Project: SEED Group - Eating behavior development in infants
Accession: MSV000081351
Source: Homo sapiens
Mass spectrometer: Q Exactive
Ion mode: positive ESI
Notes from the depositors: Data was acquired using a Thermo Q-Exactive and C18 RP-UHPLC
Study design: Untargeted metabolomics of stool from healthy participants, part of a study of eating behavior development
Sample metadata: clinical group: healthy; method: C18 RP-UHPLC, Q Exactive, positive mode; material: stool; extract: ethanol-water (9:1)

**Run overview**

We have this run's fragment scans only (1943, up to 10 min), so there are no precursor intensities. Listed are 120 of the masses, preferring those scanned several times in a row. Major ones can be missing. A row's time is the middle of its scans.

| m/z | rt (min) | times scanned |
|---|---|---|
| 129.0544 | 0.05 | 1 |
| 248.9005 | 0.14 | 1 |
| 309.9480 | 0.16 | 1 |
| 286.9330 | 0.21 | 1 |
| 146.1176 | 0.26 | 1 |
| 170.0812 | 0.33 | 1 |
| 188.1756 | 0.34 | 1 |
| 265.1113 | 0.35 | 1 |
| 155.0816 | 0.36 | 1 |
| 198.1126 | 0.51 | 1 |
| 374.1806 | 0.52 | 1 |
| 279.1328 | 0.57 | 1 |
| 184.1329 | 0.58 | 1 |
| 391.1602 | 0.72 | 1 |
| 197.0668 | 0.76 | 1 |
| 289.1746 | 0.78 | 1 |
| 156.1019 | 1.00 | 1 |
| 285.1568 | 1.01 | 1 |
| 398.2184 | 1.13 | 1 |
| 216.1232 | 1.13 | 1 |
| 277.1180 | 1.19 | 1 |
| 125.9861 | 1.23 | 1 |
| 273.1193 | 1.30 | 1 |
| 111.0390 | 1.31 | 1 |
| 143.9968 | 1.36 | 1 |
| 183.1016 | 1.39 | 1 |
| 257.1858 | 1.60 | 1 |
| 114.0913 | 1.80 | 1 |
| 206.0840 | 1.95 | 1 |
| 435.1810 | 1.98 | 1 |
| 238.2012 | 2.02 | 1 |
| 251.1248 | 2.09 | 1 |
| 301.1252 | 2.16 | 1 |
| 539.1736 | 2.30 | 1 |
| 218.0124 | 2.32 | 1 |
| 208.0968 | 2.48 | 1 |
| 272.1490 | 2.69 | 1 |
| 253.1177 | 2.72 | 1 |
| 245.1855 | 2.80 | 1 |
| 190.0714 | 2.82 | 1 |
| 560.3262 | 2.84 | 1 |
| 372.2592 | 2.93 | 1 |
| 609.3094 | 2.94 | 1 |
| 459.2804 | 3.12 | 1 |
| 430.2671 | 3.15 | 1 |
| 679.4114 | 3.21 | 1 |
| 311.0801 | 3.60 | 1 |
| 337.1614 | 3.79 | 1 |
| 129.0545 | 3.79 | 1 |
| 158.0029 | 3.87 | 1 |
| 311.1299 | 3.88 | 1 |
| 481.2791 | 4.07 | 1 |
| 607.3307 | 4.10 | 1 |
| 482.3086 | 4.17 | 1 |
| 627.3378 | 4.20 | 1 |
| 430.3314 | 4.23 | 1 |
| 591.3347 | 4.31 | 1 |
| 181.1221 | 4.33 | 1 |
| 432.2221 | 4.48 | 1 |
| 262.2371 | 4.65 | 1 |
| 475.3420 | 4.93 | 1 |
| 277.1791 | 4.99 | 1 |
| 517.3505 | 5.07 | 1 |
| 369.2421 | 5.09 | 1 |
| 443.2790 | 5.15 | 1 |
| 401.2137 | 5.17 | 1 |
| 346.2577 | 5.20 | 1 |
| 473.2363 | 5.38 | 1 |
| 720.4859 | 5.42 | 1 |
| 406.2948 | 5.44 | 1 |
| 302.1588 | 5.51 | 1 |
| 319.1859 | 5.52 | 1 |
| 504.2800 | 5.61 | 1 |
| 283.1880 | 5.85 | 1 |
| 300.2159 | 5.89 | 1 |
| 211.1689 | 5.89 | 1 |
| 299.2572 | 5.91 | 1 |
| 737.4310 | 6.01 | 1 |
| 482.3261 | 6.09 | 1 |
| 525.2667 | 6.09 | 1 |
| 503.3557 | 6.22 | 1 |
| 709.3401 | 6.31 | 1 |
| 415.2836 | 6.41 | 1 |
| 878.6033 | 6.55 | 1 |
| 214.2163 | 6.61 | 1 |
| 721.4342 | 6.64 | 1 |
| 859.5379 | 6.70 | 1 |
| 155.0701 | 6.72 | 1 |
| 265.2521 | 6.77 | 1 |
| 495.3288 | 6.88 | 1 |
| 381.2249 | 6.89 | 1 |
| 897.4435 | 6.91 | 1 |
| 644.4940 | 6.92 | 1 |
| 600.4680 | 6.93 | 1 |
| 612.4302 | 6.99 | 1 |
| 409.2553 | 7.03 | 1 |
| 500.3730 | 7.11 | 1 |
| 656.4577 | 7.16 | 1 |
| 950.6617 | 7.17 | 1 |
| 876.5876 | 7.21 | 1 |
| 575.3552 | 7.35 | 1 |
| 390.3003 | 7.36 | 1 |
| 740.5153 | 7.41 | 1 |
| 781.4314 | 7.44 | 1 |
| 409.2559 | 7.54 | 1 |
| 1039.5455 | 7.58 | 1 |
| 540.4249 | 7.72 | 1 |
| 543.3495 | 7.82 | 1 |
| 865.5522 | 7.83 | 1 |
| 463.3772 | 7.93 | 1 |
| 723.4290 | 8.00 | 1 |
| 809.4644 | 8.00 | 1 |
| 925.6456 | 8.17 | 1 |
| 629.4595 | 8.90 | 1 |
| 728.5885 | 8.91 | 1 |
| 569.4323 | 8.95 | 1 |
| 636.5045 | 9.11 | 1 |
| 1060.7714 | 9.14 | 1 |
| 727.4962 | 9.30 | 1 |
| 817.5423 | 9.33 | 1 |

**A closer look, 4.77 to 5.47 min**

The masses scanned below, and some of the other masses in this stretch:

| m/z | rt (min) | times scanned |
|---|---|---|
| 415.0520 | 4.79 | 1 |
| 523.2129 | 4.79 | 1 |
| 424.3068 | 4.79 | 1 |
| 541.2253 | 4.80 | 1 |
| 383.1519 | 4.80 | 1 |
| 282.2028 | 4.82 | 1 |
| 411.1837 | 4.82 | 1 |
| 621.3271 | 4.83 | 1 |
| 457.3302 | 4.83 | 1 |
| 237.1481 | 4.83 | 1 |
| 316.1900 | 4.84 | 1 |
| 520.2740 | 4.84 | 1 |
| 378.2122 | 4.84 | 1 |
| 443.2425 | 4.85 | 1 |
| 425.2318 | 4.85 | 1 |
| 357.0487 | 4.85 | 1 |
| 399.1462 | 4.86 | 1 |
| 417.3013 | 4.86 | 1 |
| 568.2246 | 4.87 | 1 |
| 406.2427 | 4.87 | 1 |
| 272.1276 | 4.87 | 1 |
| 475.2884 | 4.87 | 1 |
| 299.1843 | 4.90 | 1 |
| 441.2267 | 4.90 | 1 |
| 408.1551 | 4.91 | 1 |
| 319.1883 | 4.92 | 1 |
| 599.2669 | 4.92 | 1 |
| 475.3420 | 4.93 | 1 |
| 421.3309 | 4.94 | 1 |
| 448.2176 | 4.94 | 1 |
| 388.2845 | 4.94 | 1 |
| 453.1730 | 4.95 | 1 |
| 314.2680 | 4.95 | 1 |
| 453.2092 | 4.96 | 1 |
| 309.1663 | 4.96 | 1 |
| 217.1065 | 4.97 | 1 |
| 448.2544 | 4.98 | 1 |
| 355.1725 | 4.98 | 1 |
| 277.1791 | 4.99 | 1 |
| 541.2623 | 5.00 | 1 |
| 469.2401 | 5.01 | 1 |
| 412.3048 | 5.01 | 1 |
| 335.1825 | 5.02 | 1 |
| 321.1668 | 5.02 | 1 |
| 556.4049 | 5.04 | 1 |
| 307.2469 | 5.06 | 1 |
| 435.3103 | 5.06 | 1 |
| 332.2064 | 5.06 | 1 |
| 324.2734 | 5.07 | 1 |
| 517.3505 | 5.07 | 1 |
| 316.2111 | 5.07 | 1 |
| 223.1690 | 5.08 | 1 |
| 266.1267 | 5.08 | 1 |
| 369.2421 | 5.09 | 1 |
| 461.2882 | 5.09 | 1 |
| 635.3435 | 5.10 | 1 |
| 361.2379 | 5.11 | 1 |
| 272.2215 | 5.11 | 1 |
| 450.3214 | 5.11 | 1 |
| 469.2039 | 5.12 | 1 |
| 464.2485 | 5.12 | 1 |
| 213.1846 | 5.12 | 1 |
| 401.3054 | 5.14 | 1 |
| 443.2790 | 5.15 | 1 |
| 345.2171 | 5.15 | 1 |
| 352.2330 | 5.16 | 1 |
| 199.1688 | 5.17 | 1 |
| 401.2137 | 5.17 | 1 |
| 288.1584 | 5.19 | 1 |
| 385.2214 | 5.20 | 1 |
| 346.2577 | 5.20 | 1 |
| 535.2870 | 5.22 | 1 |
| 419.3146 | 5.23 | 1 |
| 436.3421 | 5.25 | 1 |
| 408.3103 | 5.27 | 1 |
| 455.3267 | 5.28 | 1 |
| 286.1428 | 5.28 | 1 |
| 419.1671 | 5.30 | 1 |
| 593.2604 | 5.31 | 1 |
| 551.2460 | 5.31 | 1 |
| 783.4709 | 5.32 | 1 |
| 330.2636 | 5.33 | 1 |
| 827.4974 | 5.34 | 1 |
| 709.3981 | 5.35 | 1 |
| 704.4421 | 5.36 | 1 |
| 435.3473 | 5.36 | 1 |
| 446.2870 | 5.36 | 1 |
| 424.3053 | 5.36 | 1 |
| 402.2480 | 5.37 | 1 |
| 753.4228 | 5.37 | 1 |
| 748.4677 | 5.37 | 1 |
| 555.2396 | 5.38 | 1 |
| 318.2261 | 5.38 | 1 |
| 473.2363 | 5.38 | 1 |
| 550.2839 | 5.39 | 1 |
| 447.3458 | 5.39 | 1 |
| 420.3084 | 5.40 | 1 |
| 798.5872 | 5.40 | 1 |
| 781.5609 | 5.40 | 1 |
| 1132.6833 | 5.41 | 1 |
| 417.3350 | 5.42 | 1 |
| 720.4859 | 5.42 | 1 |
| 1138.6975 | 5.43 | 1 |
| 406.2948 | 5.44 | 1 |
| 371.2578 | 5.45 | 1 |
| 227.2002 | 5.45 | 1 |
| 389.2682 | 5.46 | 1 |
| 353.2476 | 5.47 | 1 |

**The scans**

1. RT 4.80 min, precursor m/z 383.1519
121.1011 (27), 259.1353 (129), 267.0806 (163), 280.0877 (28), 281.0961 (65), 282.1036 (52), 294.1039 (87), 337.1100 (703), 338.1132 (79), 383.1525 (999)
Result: C22H24ClN2O2+; most likely C22H23ClN2O2 as [M+H]+. No structure assigned. Estimated probability 0.98. Class: Benzazepines.
Peak formulas, by exact mass:
  383.1525: C22H24ClN2O2+ precursor
  337.1100: C20H18ClN2O+ loss of C2H6O
  294.1039: C19H17ClN+ loss of C3H7NO2
  282.1036: C18H17ClN+ loss of C4H7NO2
  267.0806: C17H14ClN+•
  259.1353: C19H17N+•

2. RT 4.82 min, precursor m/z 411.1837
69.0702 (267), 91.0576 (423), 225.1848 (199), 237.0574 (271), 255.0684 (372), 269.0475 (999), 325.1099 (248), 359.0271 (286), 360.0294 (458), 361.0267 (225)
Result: By mass alone: 69.0702 C5H9+.

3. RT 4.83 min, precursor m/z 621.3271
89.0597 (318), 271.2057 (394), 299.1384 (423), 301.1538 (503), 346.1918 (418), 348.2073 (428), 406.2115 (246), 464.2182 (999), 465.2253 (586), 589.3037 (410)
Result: C34H45N4O7+; most likely C34H44N4O7 as [M+H]+. No structure assigned. Estimated probability 0.70.
Peak formulas, by exact mass:
  589.3037: C33H41N4O6+ loss of CH4O
  464.2182: C26H30N3O5+ loss of C8H15NO2
  406.2115: C24H28N3O3+
  348.2073: C22H26N3O+
  346.1918: C22H24N3O+
  301.1538: C17H21N2O3+
  299.1384: C17H19N2O3+
  271.2057: C19H27O+

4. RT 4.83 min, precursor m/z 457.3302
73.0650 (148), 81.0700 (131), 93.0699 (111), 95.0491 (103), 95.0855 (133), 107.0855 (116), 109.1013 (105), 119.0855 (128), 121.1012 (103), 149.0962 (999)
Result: Composition C29H45O4+; not identified further. Estimated probability 1.00.
Peak formulas, by exact mass:
  149.0962: C10H13O+
  119.0855: C9H11+
  109.1013: C8H13+
  107.0855: C8H11+
  95.0855: C7H11+
  95.0491: C6H7O+
  93.0699: C7H9+
  81.0700: C6H9+
  73.0650: C4H9O+

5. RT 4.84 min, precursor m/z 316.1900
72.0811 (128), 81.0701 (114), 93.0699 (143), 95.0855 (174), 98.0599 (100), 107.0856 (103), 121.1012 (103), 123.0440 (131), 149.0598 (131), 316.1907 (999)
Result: Tentative composition C19H26NO3+. Estimated probability 0.72.
Peak formulas, by exact mass:
  316.1907: C19H26NO3+ precursor
  149.0598: C9H9O2+ loss of C10H17NO
  123.0440: C7H7O2+ loss of C12H19NO
  107.0856: C8H11+
  98.0599: C5H8NO+
  95.0855: C7H11+
  93.0699: C7H9+
  81.0701: C6H9+
  72.0811: C4H10N+

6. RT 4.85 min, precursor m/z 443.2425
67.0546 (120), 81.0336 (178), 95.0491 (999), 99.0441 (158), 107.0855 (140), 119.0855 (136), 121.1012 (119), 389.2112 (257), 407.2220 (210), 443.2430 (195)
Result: Composition C26H35O6+; not identified further. Estimated probability 1.00.
Peak formulas, by exact mass:
  443.2430: C26H35O6+ precursor
  407.2220: C26H31O4+ loss of 2 H2O
  389.2112: C26H29O3+ loss of 3 H2O
  119.0855: C9H11+
  107.0855: C8H11+
  99.0441: C5H7O2+
  95.0491: C6H7O+
  81.0336: C5H5O+
  67.0546: C5H7+

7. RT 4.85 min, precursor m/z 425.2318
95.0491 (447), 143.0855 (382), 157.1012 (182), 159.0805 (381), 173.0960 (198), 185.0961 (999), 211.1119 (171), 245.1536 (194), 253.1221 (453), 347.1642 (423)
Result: Composition C26H33O5+; not identified further. Estimated probability 0.96.
Peak formulas, by exact mass:
  347.1642: C23H23O3+
  253.1221: C17H17O2+ loss of C9H16O3
  245.1536: C16H21O2+ loss of C10H12O3
  211.1119: C15H15O+
  185.0961: C13H13O+
  173.0960: C12H13O+
  159.0805: C11H11O+
  157.1012: C12H13+
  143.0855: C11H11+
  95.0491: C6H7O+

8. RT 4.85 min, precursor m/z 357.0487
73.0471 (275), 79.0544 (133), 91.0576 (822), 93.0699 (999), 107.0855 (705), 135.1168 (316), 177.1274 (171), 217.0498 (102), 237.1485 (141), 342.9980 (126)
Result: By mass alone: 135.1168 C10H15+, 107.0855 C8H11+, 93.0699 C7H9+, 79.0544 C6H7+. Tentative formulas, best first: C15H18ClN2O2S2+ 0.28.

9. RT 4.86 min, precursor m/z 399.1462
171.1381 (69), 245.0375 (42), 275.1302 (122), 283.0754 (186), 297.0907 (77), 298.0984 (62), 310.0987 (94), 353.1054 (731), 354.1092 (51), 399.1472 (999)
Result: C22H24ClN2O3+; most likely C22H23ClN2O3 as [M+H]+. No structure assigned. Estimated probability 0.96. Class: Benzazepines.
Candidates for C22H23ClN2O3 [M+H]+, with the chance of each:
  CCOC(=O)N1CCC(=C2c3ccc(Cl)cc3CCc3cc(O)cnc32)CC1 (0.10)
  something else (0.90)
Peak formulas, by exact mass:
  399.1472: C22H24ClN2O3+ precursor
  353.1054: C20H18ClN2O2+ loss of C2H6O
  310.0987: C19H17ClNO+ loss of C3H7NO2
  298.0984: C18H17ClNO+ loss of C4H7NO2
  297.0907: C18H16ClNO+•
  283.0754: C17H14ClNO+•
  275.1302: C16H20ClN2+ loss of C6H4O3
  245.0375: C14H10ClO2+ loss of C8H14N2O
  171.1381: C10H19O2+

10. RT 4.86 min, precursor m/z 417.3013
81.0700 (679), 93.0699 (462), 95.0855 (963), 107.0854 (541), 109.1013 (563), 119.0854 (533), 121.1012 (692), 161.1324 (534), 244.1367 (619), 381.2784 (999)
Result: By mass alone: 161.1324 C12H17+, 119.0854 C9H11+, 109.1013 C8H13+, 107.0854 C8H11+, 95.0855 C7H11+, 93.0699 C7H9+, 81.0700 C6H9+.

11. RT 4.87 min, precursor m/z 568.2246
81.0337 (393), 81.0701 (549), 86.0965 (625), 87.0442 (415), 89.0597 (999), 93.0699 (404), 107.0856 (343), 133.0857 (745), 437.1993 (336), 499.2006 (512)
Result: Tentative formulas, best first: C23H38NO15+ 0.70. Under C23H38NO15+: assigned product ions: 499.2006 C20H35O14+, 437.1993 C19H33O11+, 133.0857 C6H13O3+, 107.0856 C8H11+, 93.0699 C7H9+, 89.0597 C4H9O2+, 87.0442 C4H7O2+, 81.0701 C6H9+, 81.0337 C5H5O+.

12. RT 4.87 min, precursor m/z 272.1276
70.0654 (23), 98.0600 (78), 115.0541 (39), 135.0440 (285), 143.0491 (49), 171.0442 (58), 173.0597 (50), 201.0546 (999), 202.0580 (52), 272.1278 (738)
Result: Formula C16H17NO3, ion [M+H]+. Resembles Piperyline (O=C(C=CC=Cc1ccc2c(c1)OCO2)N1CCCC1) but not peak for peak; possibly an isomer. Compound class: Organoheterocyclic compounds / Benzodioxoles.
Peak formulas, by exact mass:
  272.1278: C16H18NO3+ precursor
  201.0546: C12H9O3+ loss of C4H9N
  173.0597: C11H9O2+ loss of C5H9NO
  171.0442: C11H7O2+ loss of C5H11NO
  143.0491: C10H7O+ loss of C6H11NO2
  135.0440: C8H7O2+ loss of C8H11NO
  115.0541: C9H7+ loss of C7H11NO3
  98.0600: C5H8NO+ loss of C11H10O2

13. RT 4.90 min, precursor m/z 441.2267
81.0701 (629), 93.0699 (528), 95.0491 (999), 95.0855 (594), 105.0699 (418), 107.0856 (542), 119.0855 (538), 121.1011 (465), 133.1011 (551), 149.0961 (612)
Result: By mass alone: 149.0961 C10H13O+, 133.1011 C10H13+, 119.0855 C9H11+, 107.0856 C8H11+, 105.0699 C8H9+, 95.0855 C7H11+, 93.0699 C7H9+, 81.0701 C6H9+.

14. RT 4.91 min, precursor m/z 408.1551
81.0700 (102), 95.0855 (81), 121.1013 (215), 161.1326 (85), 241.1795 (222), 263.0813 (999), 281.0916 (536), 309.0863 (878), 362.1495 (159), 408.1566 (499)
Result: C22H22N3O5+; most likely C22H21N3O5 as [M+H]+. No structure assigned. Estimated probability 0.93.
Peak formulas, by exact mass:
  408.1566: C22H22N3O5+ precursor
  362.1495: C21H20N3O3+ loss of CH2O2
  309.0863: C17H13N2O4+ loss of C5H9NO
  281.0916: C16H13N2O3+ loss of C6H9NO2
  263.0813: C16H11N2O2+ loss of C6H11NO3
  161.1326: C12H17+
  95.0855: C7H11+
  81.0700: C6H9+

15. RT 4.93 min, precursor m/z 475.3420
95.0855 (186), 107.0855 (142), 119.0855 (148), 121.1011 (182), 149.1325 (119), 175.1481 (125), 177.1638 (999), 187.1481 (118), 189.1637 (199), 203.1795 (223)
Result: C29H47O5+; most likely C29H46O5 as [M+H]+. No structure assigned. Estimated probability 0.91.
Peak formulas, by exact mass:
  203.1795: C15H23+
  189.1637: C14H21+
  187.1481: C14H19+
  177.1638: C13H21+
  175.1481: C13H19+
  149.1325: C11H17+
  119.0855: C9H11+
  107.0855: C8H11+
  95.0855: C7H11+

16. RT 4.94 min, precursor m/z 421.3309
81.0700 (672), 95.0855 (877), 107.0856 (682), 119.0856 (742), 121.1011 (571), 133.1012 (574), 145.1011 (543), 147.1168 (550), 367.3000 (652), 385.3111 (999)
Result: Composition C26H45O4+; not identified further. Estimated probability 1.00. Class: Steroids and steroid derivatives.
Candidates for C26H44O4 [M+H]+, with the chance of each:
  Obeticholic acid, CCC1C(O)C2C3CCC(C(C)CCC(=O)O)C3(C)CCC2C2(C)CCC(O)CC12 (0.46)
  Dihomohyodeoxycholic acid, CC(CCCCC(=O)O)C1CCC2C3CC(O)C4CC(O)CCC4(C)C3CCC12C (0.04)
  CCC1C(O)C2C3CCC(C(C)CCC(=O)O)C3C(C)CC2C2(C)CCC(O)CC12 (0.04)
  something else (0.46)
Peak formulas, by exact mass:
  385.3111: C26H41O2+ loss of 2 H2O
  367.3000: C26H39O+ loss of 3 H2O
  147.1168: C11H15+
  145.1011: C11H13+
  133.1012: C10H13+
  119.0856: C9H11+
  107.0856: C8H11+
  95.0855: C7H11+
  81.0700: C6H9+

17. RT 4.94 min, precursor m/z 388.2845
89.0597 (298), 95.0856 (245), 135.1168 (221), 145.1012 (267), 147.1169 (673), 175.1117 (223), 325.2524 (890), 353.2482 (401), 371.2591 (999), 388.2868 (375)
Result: Composition C24H38NO3+; not identified further. Estimated probability 1.00. Class: Steroids and steroid derivatives.
Peak formulas, by exact mass:
  388.2868: C24H38NO3+ precursor
  371.2591: C24H35O3+ loss of NH3
  353.2482: C24H33O2+ loss of H2O + NH3
  325.2524: C23H33O+ loss of CH5NO2
  175.1117: C12H15O+
  147.1169: C11H15+
  145.1012: C11H13+
  135.1168: C10H15+
  95.0856: C7H11+

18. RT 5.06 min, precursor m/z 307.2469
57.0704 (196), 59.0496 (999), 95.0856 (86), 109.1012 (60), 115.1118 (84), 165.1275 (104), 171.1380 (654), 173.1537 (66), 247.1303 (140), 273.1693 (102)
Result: Tentative composition C16H35O5+. Estimated probability 0.63. Class: Organooxygen compounds.
Candidates for C16H34O5 [M+H]+, with the chance of each:
  3-[3-[3-(3-butoxypropoxy)propoxy]propoxy]propan-1-ol, CCCCOCCCOCCCOCCCOCCCO (0.10)
  CCCCOCC(C)OCC(C)OCC(C)OCC(C)O (0.10)
  something else (0.80)
Peak formulas, by exact mass:
  173.1537: C10H21O2+ loss of C6H14O3
  165.1275: C11H17O+
  115.1118: C7H15O+ loss of C9H20O4
  109.1012: C8H13+
  95.0856: C7H11+
  59.0496: C3H7O+
  57.0704: C4H9+

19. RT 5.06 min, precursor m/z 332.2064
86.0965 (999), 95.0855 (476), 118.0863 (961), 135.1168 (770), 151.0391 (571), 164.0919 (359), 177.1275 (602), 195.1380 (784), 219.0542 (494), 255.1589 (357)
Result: Tentative composition C16H30NO6+. Estimated probability 0.80.
Peak formulas, by exact mass:
  255.1589: C14H23O4+ loss of C2H7NO2
  195.1380: C12H19O2+ loss of C4H11NO4
  177.1275: C12H17O+
  164.0919: C6H14NO4+ loss of C10H16O2
  151.0391: C8H7O3+
  135.1168: C10H15+ loss of C6H15NO6
  95.0855: C7H11+

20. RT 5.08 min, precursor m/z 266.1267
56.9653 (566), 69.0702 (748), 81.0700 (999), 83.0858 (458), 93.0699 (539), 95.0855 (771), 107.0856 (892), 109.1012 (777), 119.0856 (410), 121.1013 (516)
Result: By mass alone: 119.0856 C9H11+, 109.1012 C8H13+, 107.0856 C8H11+, 95.0855 C7H11+, 93.0699 C7H9+, 83.0858 C6H11+, 81.0700 C6H9+, 69.0702 C5H9+.

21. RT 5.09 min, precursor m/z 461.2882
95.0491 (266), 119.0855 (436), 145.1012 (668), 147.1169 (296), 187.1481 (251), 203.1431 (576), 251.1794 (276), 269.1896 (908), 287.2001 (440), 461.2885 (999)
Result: Tentative composition C27H41O6+. Estimated probability 0.61.
Peak formulas, by exact mass:
  461.2885: C27H41O6+ precursor
  287.2001: C19H27O2+ loss of C8H14O4
  269.1896: C19H25O+ loss of C8H16O5
  251.1794: C19H23+
  203.1431: C14H19O+
  187.1481: C14H19+
  147.1169: C11H15+
  145.1012: C11H13+
  119.0855: C9H11+
  95.0491: C6H7O+

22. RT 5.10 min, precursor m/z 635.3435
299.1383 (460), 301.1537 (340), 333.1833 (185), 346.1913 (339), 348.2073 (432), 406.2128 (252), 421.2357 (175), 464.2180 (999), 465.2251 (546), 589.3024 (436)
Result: Mass differences fit C2H6O to 589.3024.

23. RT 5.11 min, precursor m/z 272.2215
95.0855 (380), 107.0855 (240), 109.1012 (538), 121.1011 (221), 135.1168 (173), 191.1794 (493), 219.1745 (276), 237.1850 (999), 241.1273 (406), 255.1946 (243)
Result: C15H30NO3+; most likely C15H26O3 as [M+NH4]+. No structure assigned. Estimated probability 0.95.
Peak formulas, by exact mass:
  255.1946: C15H27O3+ loss of NH3
  237.1850: C15H25O2+ loss of H2O + NH3
  219.1745: C15H23O+ loss of 2 H2O + NH3
  191.1794: C14H23+
  135.1168: C10H15+
  109.1012: C8H13+ loss of C7H17NO3
  107.0855: C8H11+
  95.0855: C7H11+ loss of C8H19NO3

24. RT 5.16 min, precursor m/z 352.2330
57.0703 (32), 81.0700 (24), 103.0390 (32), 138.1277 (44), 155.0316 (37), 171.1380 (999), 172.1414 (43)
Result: C16H34NO7+; most likely C16H30O7 as [M+NH4]+. No structure assigned. Estimated probability 0.95.
Candidates for C16H30O7 [M+NH4]+, with the chance of each:
  2-[2-[2-(2-octanoyloxyethoxy)ethoxy]ethoxy]acetic acid, CCCCCCCC(=O)OCCOCCOCCOCC(=O)O (0.49)
  something else (0.51)
Peak formulas, by exact mass:
  171.1380: C10H19O2+ loss of C6H15NO5

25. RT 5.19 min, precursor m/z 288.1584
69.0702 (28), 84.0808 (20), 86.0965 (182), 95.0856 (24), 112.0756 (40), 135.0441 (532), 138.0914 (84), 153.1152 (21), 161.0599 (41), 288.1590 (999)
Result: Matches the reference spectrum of Piperanine. Formula C17H21NO3, ion [M+H]+, structure O=C(C=CCCc1ccc2c(c1)OCO2)N1CCCCC1. Isomers are not excluded. (Organoheterocyclic compounds > Benzodioxoles).
Peak formulas, by exact mass:
  288.1590: C17H22NO3+ precursor
  161.0599: C10H9O2+ loss of C7H13NO
  138.0914: C8H12NO+ loss of C9H10O2
  135.0441: C8H7O2+ methylenedioxybenzyl or methoxybenzoyl
  112.0756: C6H10NO+ loss of C11H12O2
  86.0965: C5H12N+
  84.0808: C5H10N+ tetrahydropyridinium (piperidine type)
  69.0702: C5H9+

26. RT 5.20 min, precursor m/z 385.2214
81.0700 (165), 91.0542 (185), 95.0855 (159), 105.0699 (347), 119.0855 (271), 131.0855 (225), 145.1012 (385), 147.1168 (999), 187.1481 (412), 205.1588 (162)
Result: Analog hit: a known compound | CC(=O)CCC1=C(C)C(OC2OC(CO)C(O)C(O)C2O)C(O)CC1(C)C | [M+H-H2O]+ | delta +14.0157 | +CH2. 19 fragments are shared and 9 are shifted. Ion formula C20H33O7+. The link is tentative.
Peak formulas, by exact mass:
  205.1588: C14H21O+ loss of C6H12O6
  187.1481: C14H19+ loss of C6H14O7
  147.1168: C11H15+
  145.1012: C11H13+
  131.0855: C10H11+
  119.0855: C9H11+
  105.0699: C8H9+
  95.0855: C7H11+
  91.0542: C7H7+
  81.0700: C6H9+

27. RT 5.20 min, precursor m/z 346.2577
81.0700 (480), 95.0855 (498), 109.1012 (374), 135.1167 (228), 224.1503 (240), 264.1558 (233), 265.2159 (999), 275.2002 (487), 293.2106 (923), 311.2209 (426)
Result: Composition C18H36NO5+; not identified further. Estimated probability 1.00.
Peak formulas, by exact mass:
  311.2209: C18H31O4+ loss of H2O + NH3
  293.2106: C18H29O3+ loss of 2 H2O + NH3
  275.2002: C18H27O2+
  265.2159: C17H29O2+
  224.1503: C9H22NO5+ loss of C9H14
  135.1167: C10H15+
  109.1012: C8H13+
  95.0855: C7H11+
  81.0700: C6H9+

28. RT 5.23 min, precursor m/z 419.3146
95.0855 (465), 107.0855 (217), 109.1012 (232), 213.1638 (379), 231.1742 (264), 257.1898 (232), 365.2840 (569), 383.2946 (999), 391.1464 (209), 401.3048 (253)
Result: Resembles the [M+H-H2O]+ spectrum of 3a,4b,7a-trihydroxy-5b-cholanoic acid (CC(CCC(=O)O)C1CCC2C3C(O)CC4C(O)C(O)CCC4(C)C3CCC12C, m/z 391.2843); the precursor differs by +C2H4. 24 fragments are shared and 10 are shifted. That gives C26H43O4+. The link is tentative.
Peak formulas, by exact mass:
  401.3048: C26H41O3+ loss of H2O
  383.2946: C26H39O2+ loss of 2 H2O
  365.2840: C26H37O+ loss of 3 H2O
  257.1898: C18H25O+ loss of C8H18O3
  213.1638: C16H21+
  109.1012: C8H13+
  107.0855: C8H11+
  95.0855: C7H11+

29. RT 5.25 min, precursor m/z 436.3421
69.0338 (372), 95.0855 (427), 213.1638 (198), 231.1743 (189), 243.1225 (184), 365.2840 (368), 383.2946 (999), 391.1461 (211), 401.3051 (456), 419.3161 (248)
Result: Composition C26H46NO4+; not identified further. Estimated probability 1.00.
Peak formulas, by exact mass:
  419.3161: C26H43O4+ loss of NH3
  401.3051: C26H41O3+ loss of H2O + NH3
  383.2946: C26H39O2+ loss of 2 H2O + NH3
  365.2840: C26H37O+
  231.1743: C16H23O+
  213.1638: C16H21+
  95.0855: C7H11+
  69.0338: C4H5O+

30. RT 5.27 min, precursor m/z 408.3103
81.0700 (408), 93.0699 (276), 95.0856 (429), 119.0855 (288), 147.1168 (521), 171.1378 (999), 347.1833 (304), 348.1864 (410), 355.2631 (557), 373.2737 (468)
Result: Composition C24H42NO4+; not identified further. Estimated probability 1.00.
Peak formulas, by exact mass:
  373.2737: C24H37O3+ loss of H2O + NH3
  355.2631: C24H35O2+ loss of 2 H2O + NH3
  171.1378: C10H19O2+
  147.1168: C11H15+
  119.0855: C9H11+
  95.0856: C7H11+
  93.0699: C7H9+
  81.0700: C6H9+

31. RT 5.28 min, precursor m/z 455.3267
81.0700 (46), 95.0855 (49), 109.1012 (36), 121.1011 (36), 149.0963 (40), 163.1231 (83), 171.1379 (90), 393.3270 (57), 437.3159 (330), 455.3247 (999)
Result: Composition C28H43N2O3+; not identified further. Estimated probability 1.00.
Peak formulas, by exact mass:
  455.3247: C28H43N2O3+ precursor
  437.3159: C28H41N2O2+ loss of H2O
  393.3270: C27H41N2+ loss of CH2O3
  171.1379: C10H19O2+
  163.1231: C10H15N2+
  149.0963: C10H13O+
  109.1012: C8H13+
  95.0855: C7H11+
  81.0700: C6H9+

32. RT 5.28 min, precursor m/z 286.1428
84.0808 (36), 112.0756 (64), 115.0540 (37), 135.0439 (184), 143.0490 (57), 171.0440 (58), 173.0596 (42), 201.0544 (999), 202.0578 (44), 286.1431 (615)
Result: Putatively Piperine (C17H19NO3, [M+H]+): O=C(C=CC=Cc1ccc2c(c1)OCO2)N1CCCCC1 Regioisomers cannot be ruled out by MS2. Compound class: Alkaloids and derivatives.
Peak formulas, by exact mass:
  286.1431: C17H20NO3+ precursor
  201.0544: C12H9O3+ loss of C5H11N
  173.0596: C11H9O2+ loss of C6H11NO
  171.0440: C11H7O2+ loss of C6H13NO
  143.0490: C10H7O+ loss of C7H13NO2
  135.0439: C8H7O2+ loss of C9H13NO
  115.0540: C9H7+ loss of C8H13NO3
  112.0756: C6H10NO+ loss of C11H10O2
  84.0808: C5H10N+ tetrahydropyridinium (piperidine type)

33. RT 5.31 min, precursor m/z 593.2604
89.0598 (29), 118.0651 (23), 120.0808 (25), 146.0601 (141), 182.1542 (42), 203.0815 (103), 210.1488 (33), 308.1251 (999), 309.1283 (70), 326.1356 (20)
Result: Comes out with scan 32, and together they fit one molecule, C17H19NO3, as [M+H]+ there and [2M+Na]+ here. The ion is then C34H38N2NaO6+.
Peak formulas, by exact mass:
  308.1251: C17H19NNaO3+
  203.0815: C11H11N2O2+
  182.1542: C11H20NO+
  146.0601: C9H8NO+

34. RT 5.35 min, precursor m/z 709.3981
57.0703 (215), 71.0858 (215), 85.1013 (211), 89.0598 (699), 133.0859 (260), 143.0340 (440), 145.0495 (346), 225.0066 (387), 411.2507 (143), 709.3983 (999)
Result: C32H62NaO15+; most likely C32H62O15 as [M+Na]+. No structure assigned. Estimated probability 0.93. Class: Carboxylic acids and derivatives. Another ion of the same compound would help confirm this.
Peak formulas, by exact mass:
  709.3983: C32H62NaO15+ precursor
  145.0495: C6H9O4+
  143.0340: C6H7O4+
  133.0859: C6H13O3+
  89.0598: C4H9O2+
  85.1013: C6H13+
  71.0858: C5H11+
  57.0703: C4H9+

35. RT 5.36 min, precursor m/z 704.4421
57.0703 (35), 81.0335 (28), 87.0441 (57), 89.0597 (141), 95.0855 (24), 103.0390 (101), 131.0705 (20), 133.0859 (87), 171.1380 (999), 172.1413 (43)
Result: Elutes with scan 34, and together they fit one molecule, C32H62O15, as [M+Na]+ there and [M+NH4]+ here. [M+NH4]+ of C32H62O15; best candidate, uncertain: CCCCCCCC(=O)OCCOCCOCCOCCOCCOCCOCCOCCOCCOCCOCCOCC(=O)O. Estimated probability 0.53. Class: Carboxylic acids and derivatives.
Candidates for C32H62O15 [M+NH4]+, with the chance of each:
  CCCCCCCC(=O)OCCOCCOCCOCCOCCOCCOCCOCCOCCOCCOCCOCC(=O)O (0.53)
  CCCCCCCC(=O)OCCOC(=O)COCCOCCOCCOCCOCCOCCOCCOCCOCCOCCO (in silico) (0.03)
  something else (0.44)
Peak formulas, by exact mass:
  171.1380: C10H19O2+
  133.0859: C6H13O3+
  103.0390: C4H7O3+
  89.0597: C4H9O2+
  87.0441: C4H7O2+

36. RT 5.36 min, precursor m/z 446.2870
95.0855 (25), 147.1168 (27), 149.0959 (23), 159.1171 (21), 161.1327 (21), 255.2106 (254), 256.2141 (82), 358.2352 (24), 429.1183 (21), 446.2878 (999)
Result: Composition C24H41NNaO5+; not identified further. Another ion of the same compound would help confirm this. Estimated probability 0.96.
Peak formulas, by exact mass:
  446.2878: C24H41NNaO5+ precursor
  358.2352: C20H33NNaO3+ loss of C4H8O2
  255.2106: C19H27+
  161.1327: C12H17+
  159.1171: C12H15+
  149.0959: C10H13O+
  147.1168: C11H15+
  95.0855: C7H11+

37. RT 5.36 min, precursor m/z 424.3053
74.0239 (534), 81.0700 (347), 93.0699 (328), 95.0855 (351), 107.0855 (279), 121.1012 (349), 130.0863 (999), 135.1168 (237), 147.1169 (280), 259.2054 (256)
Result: Composition C24H42NO5+; not identified further. Estimated probability 0.98.
Peak formulas, by exact mass:
  259.2054: C18H27O+ loss of C6H15NO4
  147.1169: C11H15+
  135.1168: C10H15+
  130.0863: C6H12NO2+
  107.0855: C8H11+
  95.0855: C7H11+
  93.0699: C7H9+
  81.0700: C6H9+
  74.0239: C2H4NO2+

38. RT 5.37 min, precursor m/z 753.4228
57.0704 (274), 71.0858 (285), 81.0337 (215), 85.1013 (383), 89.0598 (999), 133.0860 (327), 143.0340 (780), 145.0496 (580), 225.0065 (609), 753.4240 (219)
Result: C34H66NaO16+; most likely C34H66O16 as [M+Na]+. No structure assigned. Estimated probability 0.92. Class: Carboxylic acids and derivatives. Another ion of the same compound would help confirm this.
Peak formulas, by exact mass:
  753.4240: C34H66NaO16+ precursor
  145.0496: C6H9O4+
  143.0340: C6H7O4+
  133.0860: C6H13O3+
  89.0598: C4H9O2+
  85.1013: C6H13+
  81.0337: C5H5O+
  71.0858: C5H11+
  57.0704: C4H9+

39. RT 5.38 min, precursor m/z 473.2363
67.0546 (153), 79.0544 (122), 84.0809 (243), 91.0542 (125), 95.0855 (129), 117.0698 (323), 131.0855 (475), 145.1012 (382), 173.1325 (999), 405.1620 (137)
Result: By mass alone: 173.1325 C13H17+, 145.1012 C11H13+, 131.0855 C10H11+, 117.0698 C9H9+, 95.0855 C7H11+, 91.0542 C7H7+, 84.0809 C5H10N+, 79.0544 C6H7+, 67.0546 C5H7+. Possible markers: 84.0809 (lysine or pipecolate immonium).

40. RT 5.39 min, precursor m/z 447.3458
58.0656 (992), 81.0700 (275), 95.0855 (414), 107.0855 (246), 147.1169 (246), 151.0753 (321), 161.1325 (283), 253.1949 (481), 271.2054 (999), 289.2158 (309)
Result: Composition C28H47O4+; not identified further. Estimated probability 0.91. Class: Steroids and steroid derivatives.
Peak formulas, by exact mass:
  289.2158: C19H29O2+ loss of C9H18O2
  271.2054: C19H27O+ loss of C9H20O3
  161.1325: C12H17+
  151.0753: C9H11O2+
  147.1169: C11H15+
  107.0855: C8H11+
  95.0855: C7H11+
  81.0700: C6H9+

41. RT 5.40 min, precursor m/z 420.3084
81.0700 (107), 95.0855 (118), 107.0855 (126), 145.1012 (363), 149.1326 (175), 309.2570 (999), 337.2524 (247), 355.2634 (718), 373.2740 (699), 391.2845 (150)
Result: Composition C25H42NO4+; not identified further. Estimated probability 1.00. Class: Steroids and steroid derivatives.
Peak formulas, by exact mass:
  391.2845: C24H39O4+ loss of CH3N
  373.2740: C24H37O3+ loss of CH5NO
  355.2634: C24H35O2+
  337.2524: C24H33O+
  309.2570: C23H33+
  149.1326: C11H17+
  145.1012: C11H13+
  107.0855: C8H11+
  95.0855: C7H11+
  81.0700: C6H9+

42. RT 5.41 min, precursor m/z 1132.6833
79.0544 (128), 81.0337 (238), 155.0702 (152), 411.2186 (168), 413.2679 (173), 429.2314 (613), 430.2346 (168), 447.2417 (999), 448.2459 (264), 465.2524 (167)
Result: By mass alone: 81.0337 C5H5O+, 79.0544 C6H7+.

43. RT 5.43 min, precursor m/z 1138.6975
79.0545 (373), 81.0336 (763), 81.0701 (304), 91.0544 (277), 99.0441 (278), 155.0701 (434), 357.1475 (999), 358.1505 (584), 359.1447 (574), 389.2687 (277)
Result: By mass alone: 99.0441 C5H7O2+, 91.0544 C7H7+, 81.0701 C6H9+, 81.0336 C5H5O+, 79.0545 C6H7+. Possible markers: 91.0544 (benzyl or tropylium).

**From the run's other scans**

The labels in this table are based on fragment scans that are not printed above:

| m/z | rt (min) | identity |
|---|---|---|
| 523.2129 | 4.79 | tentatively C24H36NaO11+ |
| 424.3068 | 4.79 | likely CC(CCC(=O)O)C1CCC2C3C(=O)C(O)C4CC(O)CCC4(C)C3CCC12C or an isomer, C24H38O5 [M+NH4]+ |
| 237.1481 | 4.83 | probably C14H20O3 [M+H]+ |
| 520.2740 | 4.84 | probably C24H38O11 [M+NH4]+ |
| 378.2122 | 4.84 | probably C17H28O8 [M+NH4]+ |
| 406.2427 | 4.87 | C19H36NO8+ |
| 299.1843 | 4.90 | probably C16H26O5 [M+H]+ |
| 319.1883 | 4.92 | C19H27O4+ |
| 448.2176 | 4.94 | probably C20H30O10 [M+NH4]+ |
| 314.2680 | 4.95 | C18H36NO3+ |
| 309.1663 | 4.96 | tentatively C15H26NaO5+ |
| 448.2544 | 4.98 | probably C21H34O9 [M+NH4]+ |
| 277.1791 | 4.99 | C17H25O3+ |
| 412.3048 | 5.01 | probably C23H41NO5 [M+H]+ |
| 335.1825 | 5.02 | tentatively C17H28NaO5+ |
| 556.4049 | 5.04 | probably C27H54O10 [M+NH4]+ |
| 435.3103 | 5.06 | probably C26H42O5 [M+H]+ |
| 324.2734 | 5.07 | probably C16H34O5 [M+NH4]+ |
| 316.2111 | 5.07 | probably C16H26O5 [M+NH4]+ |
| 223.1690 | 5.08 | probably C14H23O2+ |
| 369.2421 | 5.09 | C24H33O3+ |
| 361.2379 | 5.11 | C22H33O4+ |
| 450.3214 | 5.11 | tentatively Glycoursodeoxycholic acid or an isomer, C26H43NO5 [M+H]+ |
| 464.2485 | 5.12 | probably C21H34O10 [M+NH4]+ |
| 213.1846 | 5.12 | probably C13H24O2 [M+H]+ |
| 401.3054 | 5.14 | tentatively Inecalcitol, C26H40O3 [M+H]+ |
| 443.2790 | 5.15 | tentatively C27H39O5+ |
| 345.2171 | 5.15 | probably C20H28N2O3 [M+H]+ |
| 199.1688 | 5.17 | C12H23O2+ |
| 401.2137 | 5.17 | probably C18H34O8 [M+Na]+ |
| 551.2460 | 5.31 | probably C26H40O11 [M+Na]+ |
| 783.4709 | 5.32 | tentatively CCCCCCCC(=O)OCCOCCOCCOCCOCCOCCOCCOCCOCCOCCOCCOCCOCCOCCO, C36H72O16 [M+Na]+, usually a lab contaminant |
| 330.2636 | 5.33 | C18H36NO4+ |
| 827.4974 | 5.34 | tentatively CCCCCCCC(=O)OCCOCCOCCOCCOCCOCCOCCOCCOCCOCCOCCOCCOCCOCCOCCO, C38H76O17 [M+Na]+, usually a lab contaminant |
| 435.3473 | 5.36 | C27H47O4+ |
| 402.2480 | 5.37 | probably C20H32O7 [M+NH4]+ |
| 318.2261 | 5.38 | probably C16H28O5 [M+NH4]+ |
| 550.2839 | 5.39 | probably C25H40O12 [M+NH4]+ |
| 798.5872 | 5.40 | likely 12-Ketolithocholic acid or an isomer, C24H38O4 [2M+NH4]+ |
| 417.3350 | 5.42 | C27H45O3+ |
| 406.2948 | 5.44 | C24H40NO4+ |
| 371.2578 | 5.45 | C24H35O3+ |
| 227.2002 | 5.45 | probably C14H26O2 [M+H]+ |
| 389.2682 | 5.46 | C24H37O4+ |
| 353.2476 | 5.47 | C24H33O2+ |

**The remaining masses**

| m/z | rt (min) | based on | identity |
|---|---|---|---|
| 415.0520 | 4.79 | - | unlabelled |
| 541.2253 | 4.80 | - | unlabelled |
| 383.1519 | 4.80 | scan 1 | probably C22H23ClN2O2 [M+H]+ |
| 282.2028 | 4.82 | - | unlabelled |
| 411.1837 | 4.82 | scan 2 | unlabelled |
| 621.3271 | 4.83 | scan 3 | probably C34H44N4O7 [M+H]+ |
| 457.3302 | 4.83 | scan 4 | C29H45O4+ |
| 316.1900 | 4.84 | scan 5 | tentatively C19H26NO3+ |
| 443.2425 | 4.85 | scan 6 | C26H35O6+ |
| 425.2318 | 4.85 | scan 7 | C26H33O5+ |
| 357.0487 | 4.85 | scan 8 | unlabelled |
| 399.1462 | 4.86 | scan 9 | probably C22H23ClN2O3 [M+H]+ |
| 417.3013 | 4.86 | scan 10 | unlabelled |
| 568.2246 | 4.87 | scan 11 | unlabelled |
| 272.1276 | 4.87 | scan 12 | tentatively Piperyline or an isomer, C16H17NO3 [M+H]+ |
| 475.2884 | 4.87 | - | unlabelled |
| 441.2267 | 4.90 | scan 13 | unlabelled |
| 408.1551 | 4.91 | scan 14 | probably C22H21N3O5 [M+H]+ |
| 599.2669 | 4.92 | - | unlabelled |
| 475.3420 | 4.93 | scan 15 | probably C29H46O5 [M+H]+ |
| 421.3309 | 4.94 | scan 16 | C26H45O4+ |
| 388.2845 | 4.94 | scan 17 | C24H38NO3+ |
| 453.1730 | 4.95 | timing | probably [M+Na]+ of the molecule that gives 448.2176 (C20H30O10) |
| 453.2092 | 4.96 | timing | probably [M+Na]+ of the molecule that gives 448.2544 (C21H34O9) |
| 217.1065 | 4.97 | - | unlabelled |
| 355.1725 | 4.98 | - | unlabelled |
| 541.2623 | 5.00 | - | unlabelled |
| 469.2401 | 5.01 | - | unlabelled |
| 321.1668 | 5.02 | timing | probably [M+Na]+ of the molecule that gives 316.2111 (C16H26O5) |
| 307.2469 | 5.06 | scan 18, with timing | probably [M+H]+ of the molecule that gives 324.2734 (C16H34O5) |
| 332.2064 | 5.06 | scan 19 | tentatively C16H30NO6+ |
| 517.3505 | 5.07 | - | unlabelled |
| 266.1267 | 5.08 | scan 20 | unlabelled |
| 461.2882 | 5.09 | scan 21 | tentatively C27H41O6+ |
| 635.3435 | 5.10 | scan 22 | unlabelled |
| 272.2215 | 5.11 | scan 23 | probably C15H26O3 [M+NH4]+ |
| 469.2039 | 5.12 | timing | probably [M+Na]+ of the molecule that gives 464.2485 (C21H34O10) |
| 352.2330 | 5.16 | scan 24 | probably C16H30O7 [M+NH4]+ |
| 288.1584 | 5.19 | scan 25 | putatively Piperanine, C17H21NO3 [M+H]+ |
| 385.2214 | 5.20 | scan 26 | C20H33O7+ |
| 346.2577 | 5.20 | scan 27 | C18H36NO5+ |
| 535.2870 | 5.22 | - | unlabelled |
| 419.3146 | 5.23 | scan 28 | C26H43O4+ |
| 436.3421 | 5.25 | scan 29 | C26H46NO4+ |
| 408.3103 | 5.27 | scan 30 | C24H42NO4+ |
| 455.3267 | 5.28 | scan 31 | C28H43N2O3+ |
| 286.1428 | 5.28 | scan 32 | putatively Piperine, C17H19NO3 [M+H]+ |
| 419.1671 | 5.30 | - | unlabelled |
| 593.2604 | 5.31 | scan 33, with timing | probably [2M+Na]+ of the molecule that gives 286.1428 (putatively Piperine) |
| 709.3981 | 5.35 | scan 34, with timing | probably [M+Na]+ of the molecule that gives 704.4421 (C32H62O15), usually a lab contaminant |
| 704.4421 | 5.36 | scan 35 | tentatively CCCCCCCC(=O)OCCOCCOCCOCCOCCOCCOCCOCCOCCOCCOCCOCC(=O)O, C32H62O15 [M+NH4]+, usually a lab contaminant |
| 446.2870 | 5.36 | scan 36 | probably C24H41NNaO5+ |
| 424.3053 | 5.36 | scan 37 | C24H42NO5+ |
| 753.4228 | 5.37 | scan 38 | probably C34H66O16 [M+Na]+ |
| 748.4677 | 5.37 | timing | probably [M+NH4]+ of the molecule that gives 753.4228 (C34H66O16) |
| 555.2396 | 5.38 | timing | probably [M+Na]+ of the molecule that gives 550.2839 (C25H40O12) |
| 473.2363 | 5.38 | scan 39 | unlabelled |
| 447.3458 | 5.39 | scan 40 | C28H47O4+ |
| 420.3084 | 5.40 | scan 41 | C25H42NO4+ |
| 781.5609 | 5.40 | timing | probably [2M+H]+ of the molecule that gives 798.5872 (likely 12-Ketolithocholic acid or an isomer) |
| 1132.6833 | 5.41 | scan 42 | unlabelled |
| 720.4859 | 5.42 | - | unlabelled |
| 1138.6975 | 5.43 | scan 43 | unlabelled |

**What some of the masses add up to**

- At 4.94 min, 2 masses probably come from one molecule, C20H30O10: 448.2176 [M+NH4]+ and 453.1730 [M+Na]+.
- At 4.98 min, 2 masses probably come from one molecule, C21H34O9: 448.2544 [M+NH4]+ and 453.2092 [M+Na]+.
- At 5.07 min, 2 masses probably come from one molecule, C16H34O5: 324.2734 [M+NH4]+ and 307.2469 [M+H]+.
- At 5.07 min, 2 masses probably come from one molecule, C16H26O5: 316.2111 [M+NH4]+ and 321.1668 [M+Na]+.
- At 5.12 min, 2 masses probably come from one molecule, C21H34O10: 464.2485 [M+NH4]+ and 469.2039 [M+Na]+.
- At 5.28 min, 2 masses probably come from one molecule, putatively Piperine (C17H19NO3): 286.1428 [M+H]+ and 593.2604 [2M+Na]+.
- At 5.36 min, 2 masses probably come from one molecule, tentatively CCCCCCCC(=O)OCCOCCOCCOCCOCCOCCOCCOCCOCCOCCOCCOCC(=O)O (C32H62O15), usually a lab contaminant: 704.4421 [M+NH4]+ and 709.3981 [M+Na]+.
- At 5.37 min, 2 masses probably come from one molecule, C34H66O16: 753.4228 [M+Na]+ and 748.4677 [M+NH4]+.
- At 5.39 min, 2 masses probably come from one molecule, C25H40O12: 550.2839 [M+NH4]+ and 555.2396 [M+Na]+.
- At 5.40 min, 2 masses probably come from one molecule, likely 12-Ketolithocholic acid or an isomer (C24H38O4): 798.5872 [2M+NH4]+ and 781.5609 [2M+H]+.